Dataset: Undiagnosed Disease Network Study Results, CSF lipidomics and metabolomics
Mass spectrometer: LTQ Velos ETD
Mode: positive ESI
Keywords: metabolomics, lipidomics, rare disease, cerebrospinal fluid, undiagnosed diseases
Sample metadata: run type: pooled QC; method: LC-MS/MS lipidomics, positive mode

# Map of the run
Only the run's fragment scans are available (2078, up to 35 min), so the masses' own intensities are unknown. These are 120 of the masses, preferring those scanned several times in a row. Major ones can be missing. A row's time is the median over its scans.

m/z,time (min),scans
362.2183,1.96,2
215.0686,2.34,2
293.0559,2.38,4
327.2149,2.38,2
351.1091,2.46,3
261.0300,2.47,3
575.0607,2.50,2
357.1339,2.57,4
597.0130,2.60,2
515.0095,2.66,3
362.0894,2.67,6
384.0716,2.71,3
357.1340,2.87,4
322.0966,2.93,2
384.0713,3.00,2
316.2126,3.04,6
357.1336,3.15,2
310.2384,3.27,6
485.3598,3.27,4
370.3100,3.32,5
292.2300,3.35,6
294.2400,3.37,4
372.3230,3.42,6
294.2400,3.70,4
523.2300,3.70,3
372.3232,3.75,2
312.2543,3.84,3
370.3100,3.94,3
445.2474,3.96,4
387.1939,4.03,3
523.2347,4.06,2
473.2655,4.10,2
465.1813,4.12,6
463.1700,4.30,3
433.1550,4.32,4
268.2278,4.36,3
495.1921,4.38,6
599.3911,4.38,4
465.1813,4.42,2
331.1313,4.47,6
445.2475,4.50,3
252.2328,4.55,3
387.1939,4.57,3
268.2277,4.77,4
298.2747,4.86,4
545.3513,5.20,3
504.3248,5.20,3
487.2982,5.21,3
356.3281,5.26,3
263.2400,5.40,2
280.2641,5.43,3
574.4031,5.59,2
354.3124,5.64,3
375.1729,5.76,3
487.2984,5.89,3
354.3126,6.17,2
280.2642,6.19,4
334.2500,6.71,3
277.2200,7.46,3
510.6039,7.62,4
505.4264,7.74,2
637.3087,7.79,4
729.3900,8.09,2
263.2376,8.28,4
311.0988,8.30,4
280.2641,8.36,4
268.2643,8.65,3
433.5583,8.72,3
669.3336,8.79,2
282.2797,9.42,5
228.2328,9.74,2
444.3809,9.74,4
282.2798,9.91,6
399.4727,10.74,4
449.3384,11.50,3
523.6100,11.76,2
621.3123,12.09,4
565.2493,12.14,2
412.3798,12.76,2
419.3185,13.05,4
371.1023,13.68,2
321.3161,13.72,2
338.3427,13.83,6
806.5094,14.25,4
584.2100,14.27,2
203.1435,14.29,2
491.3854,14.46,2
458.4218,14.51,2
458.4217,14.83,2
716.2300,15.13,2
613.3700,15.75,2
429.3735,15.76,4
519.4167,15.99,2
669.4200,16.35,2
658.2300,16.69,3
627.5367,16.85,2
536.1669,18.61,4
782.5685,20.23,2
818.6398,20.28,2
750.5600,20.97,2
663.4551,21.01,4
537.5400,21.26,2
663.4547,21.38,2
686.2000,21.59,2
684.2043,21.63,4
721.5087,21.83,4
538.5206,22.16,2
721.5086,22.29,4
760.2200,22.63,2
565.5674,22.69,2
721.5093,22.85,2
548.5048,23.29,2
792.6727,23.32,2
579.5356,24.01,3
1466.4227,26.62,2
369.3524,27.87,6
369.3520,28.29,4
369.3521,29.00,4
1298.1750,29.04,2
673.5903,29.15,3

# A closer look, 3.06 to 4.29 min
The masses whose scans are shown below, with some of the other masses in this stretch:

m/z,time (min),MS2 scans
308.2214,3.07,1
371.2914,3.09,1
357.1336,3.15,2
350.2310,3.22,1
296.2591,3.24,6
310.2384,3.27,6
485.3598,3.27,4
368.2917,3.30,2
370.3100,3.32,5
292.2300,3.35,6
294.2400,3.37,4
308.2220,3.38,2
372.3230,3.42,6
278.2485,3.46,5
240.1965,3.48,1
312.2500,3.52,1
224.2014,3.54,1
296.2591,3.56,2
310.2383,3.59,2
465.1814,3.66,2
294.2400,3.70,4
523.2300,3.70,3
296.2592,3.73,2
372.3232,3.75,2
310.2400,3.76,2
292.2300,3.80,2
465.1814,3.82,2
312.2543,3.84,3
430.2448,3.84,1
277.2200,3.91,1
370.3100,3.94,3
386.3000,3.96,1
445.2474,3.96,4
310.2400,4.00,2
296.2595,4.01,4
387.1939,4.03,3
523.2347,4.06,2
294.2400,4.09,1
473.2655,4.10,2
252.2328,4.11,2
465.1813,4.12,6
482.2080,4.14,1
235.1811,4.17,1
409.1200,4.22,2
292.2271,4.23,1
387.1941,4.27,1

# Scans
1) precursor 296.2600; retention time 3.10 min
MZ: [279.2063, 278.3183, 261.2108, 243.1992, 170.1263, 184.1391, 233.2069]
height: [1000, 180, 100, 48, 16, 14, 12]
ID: Composition C18H34NO2+; not identified further. This scan alone may not settle the call. Some main peaks are unassigned, so the spectrum may be mixed.

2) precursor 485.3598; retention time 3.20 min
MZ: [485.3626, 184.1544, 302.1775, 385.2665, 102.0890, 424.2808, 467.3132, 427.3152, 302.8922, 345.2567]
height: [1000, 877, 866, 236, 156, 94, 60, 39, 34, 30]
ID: Composition C26H49N2O6+; not identified further. This scan alone may not settle the call. Some main peaks are unassigned, so the spectrum may be mixed.

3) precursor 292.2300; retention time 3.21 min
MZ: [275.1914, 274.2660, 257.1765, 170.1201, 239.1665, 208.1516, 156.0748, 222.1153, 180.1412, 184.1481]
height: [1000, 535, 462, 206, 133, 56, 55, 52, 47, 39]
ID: Composition C18H30NO2+; not identified further. This scan alone may not settle the call. Some main peaks are unassigned, so the spectrum may be mixed.

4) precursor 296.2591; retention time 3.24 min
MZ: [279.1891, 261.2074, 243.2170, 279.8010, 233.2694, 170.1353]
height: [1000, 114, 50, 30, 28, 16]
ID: Tentative composition C18H34NO2+. Another ion of the same compound would help confirm this. Some main peaks are unassigned, so the spectrum may be mixed.

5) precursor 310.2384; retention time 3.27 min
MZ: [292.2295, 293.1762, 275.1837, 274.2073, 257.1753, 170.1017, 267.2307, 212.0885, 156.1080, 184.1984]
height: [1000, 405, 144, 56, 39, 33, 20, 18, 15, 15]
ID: Tentative composition C18H32NO3+. (p = 0.68).
Peak assignments:
m/z 292.2295 C18H30NO2+ (loss of H2O)

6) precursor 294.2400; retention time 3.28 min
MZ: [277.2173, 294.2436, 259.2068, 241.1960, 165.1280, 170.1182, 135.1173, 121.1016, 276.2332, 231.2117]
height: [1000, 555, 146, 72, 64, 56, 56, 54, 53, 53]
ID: No confident formula. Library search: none.

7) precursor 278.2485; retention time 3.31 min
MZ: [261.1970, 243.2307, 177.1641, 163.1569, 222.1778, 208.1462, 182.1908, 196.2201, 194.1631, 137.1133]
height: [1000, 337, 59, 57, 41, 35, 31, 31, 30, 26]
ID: Composition C18H32NO+; not identified further. This scan alone may not settle the call. Some main peaks are unassigned, so the spectrum may be mixed.

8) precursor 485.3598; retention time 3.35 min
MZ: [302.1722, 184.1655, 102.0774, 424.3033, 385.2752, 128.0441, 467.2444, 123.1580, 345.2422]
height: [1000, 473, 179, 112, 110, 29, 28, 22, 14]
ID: Likely formula C26H48N2O6 ([M+H]+, ion C26H49N2O6+). This scan alone may not settle the call. (p = 0.92).
Peak assignments:
m/z 385.2752 C25H37O3+
m/z 424.3033 C24H42NO5+ (loss of C2H7NO)
Structure candidates for C26H48N2O6 [M+H]+, most likely first:
CC1(C)CC(OC(=O)CCC(=O)OC2CC(C)(C)N(CCO)C(C)(C)C2)CC(C)(C)N1CCO: 0.44
CCON1C(C)(C)CC(OC(=O)CCC(=O)OC2CC(C)(C)N(OCC)C(C)(C)C2)CC1(C)C: 0.05
other: 0.51

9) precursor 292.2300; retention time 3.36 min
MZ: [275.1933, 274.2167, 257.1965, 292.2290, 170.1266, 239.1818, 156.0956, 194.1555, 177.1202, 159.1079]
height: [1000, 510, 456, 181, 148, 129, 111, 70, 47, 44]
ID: Composition C18H30NO2+; not identified further. This scan alone may not settle the call.

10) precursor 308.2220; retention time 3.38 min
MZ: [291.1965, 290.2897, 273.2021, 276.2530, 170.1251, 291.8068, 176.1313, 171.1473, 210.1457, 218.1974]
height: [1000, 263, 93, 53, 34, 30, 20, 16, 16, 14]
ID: Tentative composition C18H30NO3+. (p = 0.87).
Peak assignments:
m/z 291.1965 C18H27O3+ (loss of NH3)

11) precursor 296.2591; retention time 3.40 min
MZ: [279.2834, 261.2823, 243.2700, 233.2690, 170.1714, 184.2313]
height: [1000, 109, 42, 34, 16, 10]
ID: Tentative composition C18H34NO2+. Another ion of the same compound would help confirm this. Some main peaks are unassigned, so the spectrum may be mixed.

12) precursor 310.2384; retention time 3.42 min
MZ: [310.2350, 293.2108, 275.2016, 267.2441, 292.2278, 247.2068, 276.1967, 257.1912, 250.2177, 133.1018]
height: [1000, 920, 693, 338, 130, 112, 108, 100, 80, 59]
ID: Neutral losses: NH3 to 293.2108, H2O to 292.2278, H2O + NH3 to 275.2016. Small ions: 133.1018 C10H13+. No confident formula. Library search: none.

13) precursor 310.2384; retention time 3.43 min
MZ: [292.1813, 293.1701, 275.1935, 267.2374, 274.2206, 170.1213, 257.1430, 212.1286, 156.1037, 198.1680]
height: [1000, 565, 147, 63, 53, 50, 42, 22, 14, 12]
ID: Composition C18H32NO3+; not identified further. This scan alone may not settle the call. Some main peaks are unassigned, so the spectrum may be mixed.

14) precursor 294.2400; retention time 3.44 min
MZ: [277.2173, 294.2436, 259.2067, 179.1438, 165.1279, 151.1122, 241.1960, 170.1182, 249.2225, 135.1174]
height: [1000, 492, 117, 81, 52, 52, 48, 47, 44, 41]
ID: Tentative composition C18H32NO2+. (p = 0.80).
Peak assignments:
m/z 135.1174 C10H15+ (loss of C8H17NO2)
m/z 151.1122 C10H15O+ (loss of C8H17NO)
m/z 165.1279 C11H17O+ (loss of C7H15NO)
m/z 170.1182 C9H16NO2+ (loss of C9H16)
m/z 179.1438 C12H19O+ (loss of C6H13NO)
m/z 241.1960 C18H25+ (loss of 2 H2O + NH3)
m/z 249.2225 C17H29O+ (loss of CH3NO)
m/z 259.2067 C18H27O+ (loss of H2O + NH3)
m/z 277.2173 C18H29O2+ (loss of NH3)
m/z 294.2436 precursor

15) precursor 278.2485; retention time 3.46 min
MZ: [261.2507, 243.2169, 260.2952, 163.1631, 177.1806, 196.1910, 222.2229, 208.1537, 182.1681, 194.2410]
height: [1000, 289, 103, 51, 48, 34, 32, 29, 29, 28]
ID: Composition C18H32NO+; not identified further. This scan alone may not settle the call. Some main peaks are unassigned, so the spectrum may be mixed.

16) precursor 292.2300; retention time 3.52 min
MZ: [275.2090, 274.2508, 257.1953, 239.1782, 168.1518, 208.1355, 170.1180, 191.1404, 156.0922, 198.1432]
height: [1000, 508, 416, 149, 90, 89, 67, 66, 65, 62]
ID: Composition C18H30NO2+; not identified further. This scan alone may not settle the call. Some main peaks are unassigned, so the spectrum may be mixed.

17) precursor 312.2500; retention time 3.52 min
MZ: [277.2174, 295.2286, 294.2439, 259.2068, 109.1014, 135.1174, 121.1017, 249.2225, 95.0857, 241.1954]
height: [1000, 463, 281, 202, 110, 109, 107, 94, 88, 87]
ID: Small ions: 109.1014 C8H13+, 95.0857 C7H11+. No confident formula. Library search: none.

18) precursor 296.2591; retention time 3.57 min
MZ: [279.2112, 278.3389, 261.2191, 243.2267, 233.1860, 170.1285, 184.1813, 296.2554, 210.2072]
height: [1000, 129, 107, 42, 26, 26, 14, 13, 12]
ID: Composition C18H34NO2+; not identified further. This scan alone may not settle the call. Some main peaks are unassigned, so the spectrum may be mixed.

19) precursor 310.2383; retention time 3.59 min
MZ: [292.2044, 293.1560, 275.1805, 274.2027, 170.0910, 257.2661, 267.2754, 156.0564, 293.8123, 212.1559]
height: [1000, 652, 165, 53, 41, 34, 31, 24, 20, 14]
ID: Composition C18H32NO3+; not identified further. This scan alone may not settle the call. (p = 0.97).
Structure candidates for C18H28O3 [M+NH4]+, most likely first:
FA 18:4+1O, CCC=CCC1C(=O)C=CC1CCCCCCCC(=O)O: 0.10
other: 0.90

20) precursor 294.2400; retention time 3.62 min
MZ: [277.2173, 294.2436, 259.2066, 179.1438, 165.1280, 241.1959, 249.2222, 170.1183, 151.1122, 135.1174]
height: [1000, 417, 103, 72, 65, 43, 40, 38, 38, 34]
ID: Tentative composition C18H32NO2+. (p = 0.80).
Peak assignments:
m/z 165.1280 C11H17O+ (loss of C7H15NO)
m/z 179.1438 C12H19O+ (loss of C6H13NO)
m/z 241.1959 C18H25+ (loss of 2 H2O + NH3)
m/z 249.2222 C17H29O+ (loss of CH3NO)
m/z 259.2066 C18H27O+ (loss of H2O + NH3)
m/z 277.2173 C18H29O2+ (loss of NH3)
m/z 294.2436 precursor

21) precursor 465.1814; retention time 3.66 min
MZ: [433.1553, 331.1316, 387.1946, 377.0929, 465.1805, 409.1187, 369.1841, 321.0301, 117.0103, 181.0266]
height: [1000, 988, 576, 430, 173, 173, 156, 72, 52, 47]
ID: Neutral losses: CH4O to 433.1553, C4H8 to 409.1187. No confident formula. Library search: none.

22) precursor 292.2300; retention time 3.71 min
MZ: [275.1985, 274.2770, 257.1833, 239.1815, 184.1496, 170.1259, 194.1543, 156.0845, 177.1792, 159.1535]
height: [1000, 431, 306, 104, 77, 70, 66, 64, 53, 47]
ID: Composition C18H30NO2+; not identified further. This scan alone may not settle the call.

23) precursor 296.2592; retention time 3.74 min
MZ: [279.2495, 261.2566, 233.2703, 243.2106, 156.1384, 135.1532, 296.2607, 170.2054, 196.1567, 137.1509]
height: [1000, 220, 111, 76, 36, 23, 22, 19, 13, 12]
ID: Composition C18H34NO2+; not identified further. This scan alone may not settle the call. Some main peaks are unassigned, so the spectrum may be mixed.

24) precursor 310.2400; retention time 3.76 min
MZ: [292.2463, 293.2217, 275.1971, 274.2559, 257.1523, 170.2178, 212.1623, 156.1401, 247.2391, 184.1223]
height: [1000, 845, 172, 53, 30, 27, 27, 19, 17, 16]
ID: Composition C18H32NO3+; not identified further. This scan alone may not settle the call. Some main peaks are unassigned, so the spectrum may be mixed.

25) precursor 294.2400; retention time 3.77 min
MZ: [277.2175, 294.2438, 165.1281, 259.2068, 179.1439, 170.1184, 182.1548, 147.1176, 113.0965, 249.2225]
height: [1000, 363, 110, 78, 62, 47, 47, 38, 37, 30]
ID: Tentative composition C18H32NO2+. (p = 0.80).
Peak assignments:
m/z 165.1281 C11H17O+ (loss of C7H15NO)
m/z 170.1184 C9H16NO2+ (loss of C9H16)
m/z 179.1439 C12H19O+ (loss of C6H13NO)
m/z 182.1548 C11H20NO+ (loss of C7H12O)
m/z 259.2068 C18H27O+ (loss of H2O + NH3)
m/z 277.2175 C18H29O2+ (loss of NH3)
m/z 294.2438 precursor

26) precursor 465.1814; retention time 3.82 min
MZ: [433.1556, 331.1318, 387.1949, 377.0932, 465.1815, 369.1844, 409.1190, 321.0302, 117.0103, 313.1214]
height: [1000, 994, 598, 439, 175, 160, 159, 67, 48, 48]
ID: Neutral losses: CH4O to 433.1556, C4H8 to 409.1190. No confident formula. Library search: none.

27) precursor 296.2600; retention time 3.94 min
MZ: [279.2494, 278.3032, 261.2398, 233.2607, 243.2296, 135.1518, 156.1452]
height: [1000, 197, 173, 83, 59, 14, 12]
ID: Composition C18H34NO2+; not identified further. This scan alone may not settle the call. Some main peaks are unassigned, so the spectrum may be mixed.

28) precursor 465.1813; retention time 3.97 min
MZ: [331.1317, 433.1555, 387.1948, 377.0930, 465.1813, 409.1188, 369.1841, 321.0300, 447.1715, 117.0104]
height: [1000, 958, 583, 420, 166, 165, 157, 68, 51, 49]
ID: Neutral losses: CH4O to 433.1555, C4H8 to 409.1188. No confident formula. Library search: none.

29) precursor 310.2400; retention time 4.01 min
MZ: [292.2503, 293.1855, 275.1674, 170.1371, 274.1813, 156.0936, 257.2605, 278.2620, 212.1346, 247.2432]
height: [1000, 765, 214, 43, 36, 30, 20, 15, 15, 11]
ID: Composition C18H32NO3+; not identified further. This scan alone may not settle the call. Some main peaks are unassigned, so the spectrum may be mixed.

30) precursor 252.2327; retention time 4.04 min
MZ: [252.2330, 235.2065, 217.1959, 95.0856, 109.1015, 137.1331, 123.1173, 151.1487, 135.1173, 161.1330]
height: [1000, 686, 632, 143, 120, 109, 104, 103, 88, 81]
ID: Likely formula C16H29NO ([M+H]+, ion C16H30NO+). (p = 0.85).
Peak assignments:
m/z 95.0856 C7H11+ (loss of C9H19NO)
m/z 109.1015 C8H13+ (loss of C8H17NO)
m/z 123.1173 C9H15+ (loss of C7H15NO)
m/z 135.1173 C10H15+ (loss of C6H15NO)
m/z 137.1331 C10H17+ (loss of C6H13NO)
m/z 151.1487 C11H19+ (loss of C5H11NO)
m/z 217.1959 C16H25+ (loss of H2O + NH3)
m/z 235.2065 C16H27O+ (loss of NH3)
m/z 252.2330 precursor

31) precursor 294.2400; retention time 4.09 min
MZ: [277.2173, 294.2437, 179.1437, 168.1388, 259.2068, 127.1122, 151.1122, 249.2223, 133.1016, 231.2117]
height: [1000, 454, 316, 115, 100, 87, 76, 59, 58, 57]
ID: Tentative composition C18H32NO2+. (p = 0.80).
Peak assignments:
m/z 127.1122 C8H15O+ (loss of C10H17NO)
m/z 133.1016 C10H13+ (loss of C8H19NO2)
m/z 151.1122 C10H15O+ (loss of C8H17NO)
m/z 168.1388 C10H18NO+ (loss of C8H14O)
m/z 179.1437 C12H19O+ (loss of C6H13NO)
m/z 231.2117 C17H27+ (loss of CH5NO2)
m/z 249.2223 C17H29O+ (loss of CH3NO)
m/z 259.2068 C18H27O+ (loss of H2O + NH3)
m/z 277.2173 C18H29O2+ (loss of NH3)
m/z 294.2437 precursor

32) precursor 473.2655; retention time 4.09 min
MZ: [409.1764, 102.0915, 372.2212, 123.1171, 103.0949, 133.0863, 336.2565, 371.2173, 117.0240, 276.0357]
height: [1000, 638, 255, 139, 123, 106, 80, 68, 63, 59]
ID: Small ions: 123.1171 C9H15+. No confident formula. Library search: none.

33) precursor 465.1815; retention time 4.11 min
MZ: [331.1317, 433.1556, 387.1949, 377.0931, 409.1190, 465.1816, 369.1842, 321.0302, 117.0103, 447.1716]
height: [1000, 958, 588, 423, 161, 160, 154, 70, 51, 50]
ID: Neutral losses: CH4O to 433.1556, C4H8 to 409.1190. Candidate ion formulas, none certain: C27H30O5P+ 0.09. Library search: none.

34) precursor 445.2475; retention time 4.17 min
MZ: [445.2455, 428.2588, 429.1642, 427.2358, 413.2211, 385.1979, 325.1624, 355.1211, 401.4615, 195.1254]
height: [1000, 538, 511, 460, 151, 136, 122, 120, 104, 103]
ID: Neutral losses: H2O to 427.2358, CH4O to 413.2211. No confident formula. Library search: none.

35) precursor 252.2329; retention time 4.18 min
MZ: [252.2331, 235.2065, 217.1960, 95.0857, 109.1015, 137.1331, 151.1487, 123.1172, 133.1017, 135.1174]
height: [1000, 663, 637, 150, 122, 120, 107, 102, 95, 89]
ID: Likely formula C16H29NO ([M+H]+, ion C16H30NO+). (p = 0.85).
Peak assignments:
m/z 95.0857 C7H11+ (loss of C9H19NO)
m/z 109.1015 C8H13+ (loss of C8H17NO)
m/z 123.1172 C9H15+ (loss of C7H15NO)
m/z 133.1017 C10H13+
m/z 135.1174 C10H15+ (loss of C6H15NO)
m/z 137.1331 C10H17+ (loss of C6H13NO)
m/z 151.1487 C11H19+ (loss of C5H11NO)
m/z 217.1960 C16H25+ (loss of H2O + NH3)
m/z 235.2065 C16H27O+ (loss of NH3)
m/z 252.2331 precursor

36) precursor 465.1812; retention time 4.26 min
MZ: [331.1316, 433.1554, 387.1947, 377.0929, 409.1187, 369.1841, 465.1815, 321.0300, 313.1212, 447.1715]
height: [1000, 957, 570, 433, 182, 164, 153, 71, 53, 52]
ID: Neutral losses: CH4O to 433.1554, C4H8 to 409.1187. No confident formula. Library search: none.

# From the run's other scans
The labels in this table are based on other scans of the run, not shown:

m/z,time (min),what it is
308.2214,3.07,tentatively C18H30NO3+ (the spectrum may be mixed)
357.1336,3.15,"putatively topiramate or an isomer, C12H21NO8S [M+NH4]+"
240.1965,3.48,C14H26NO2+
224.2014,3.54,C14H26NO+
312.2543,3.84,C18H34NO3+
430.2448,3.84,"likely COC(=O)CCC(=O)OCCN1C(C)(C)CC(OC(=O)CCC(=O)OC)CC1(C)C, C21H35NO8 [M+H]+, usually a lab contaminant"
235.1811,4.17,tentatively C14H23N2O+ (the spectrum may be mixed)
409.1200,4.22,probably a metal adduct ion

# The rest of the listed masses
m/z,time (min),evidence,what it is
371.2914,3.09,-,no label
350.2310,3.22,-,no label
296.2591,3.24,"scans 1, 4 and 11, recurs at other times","probably C18H34NO2+ (the spectrum may be mixed) (perhaps background, or a peak's tail)"
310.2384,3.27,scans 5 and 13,tentatively C18H32NO3+
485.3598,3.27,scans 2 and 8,probably C26H48N2O6 [M+H]+
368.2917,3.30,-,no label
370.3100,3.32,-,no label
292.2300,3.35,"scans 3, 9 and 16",probably C18H30NO2+ (the spectrum may be mixed)
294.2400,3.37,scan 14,tentatively C18H32NO2+
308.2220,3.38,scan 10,tentatively C18H30NO3+
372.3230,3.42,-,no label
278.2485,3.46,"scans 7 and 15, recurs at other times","probably C18H32NO+ (the spectrum may be mixed) (perhaps background, or a peak's tail)"
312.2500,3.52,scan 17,no label
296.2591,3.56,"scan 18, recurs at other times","probably C18H34NO2+ (the spectrum may be mixed) (perhaps background, or a peak's tail)"
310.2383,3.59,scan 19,probably C18H32NO3+
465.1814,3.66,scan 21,no label
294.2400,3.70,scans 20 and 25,tentatively C18H32NO2+
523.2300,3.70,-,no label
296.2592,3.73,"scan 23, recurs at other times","probably C18H34NO2+ (the spectrum may be mixed) (perhaps background, or a peak's tail)"
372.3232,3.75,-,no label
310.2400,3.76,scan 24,probably C18H32NO3+ (the spectrum may be mixed)
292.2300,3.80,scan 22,probably C18H30NO2+
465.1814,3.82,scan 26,no label
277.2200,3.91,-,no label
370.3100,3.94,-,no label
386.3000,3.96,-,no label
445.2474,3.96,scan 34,no label
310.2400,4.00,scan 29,probably C18H32NO3+ (the spectrum may be mixed)
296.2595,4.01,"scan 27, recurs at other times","probably C18H34NO2+ (the spectrum may be mixed) (perhaps background, or a peak's tail)"
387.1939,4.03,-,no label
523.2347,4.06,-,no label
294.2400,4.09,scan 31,tentatively C18H32NO2+
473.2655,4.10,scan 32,no label
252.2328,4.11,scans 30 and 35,probably C16H29NO [M+H]+
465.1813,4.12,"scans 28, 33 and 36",no label
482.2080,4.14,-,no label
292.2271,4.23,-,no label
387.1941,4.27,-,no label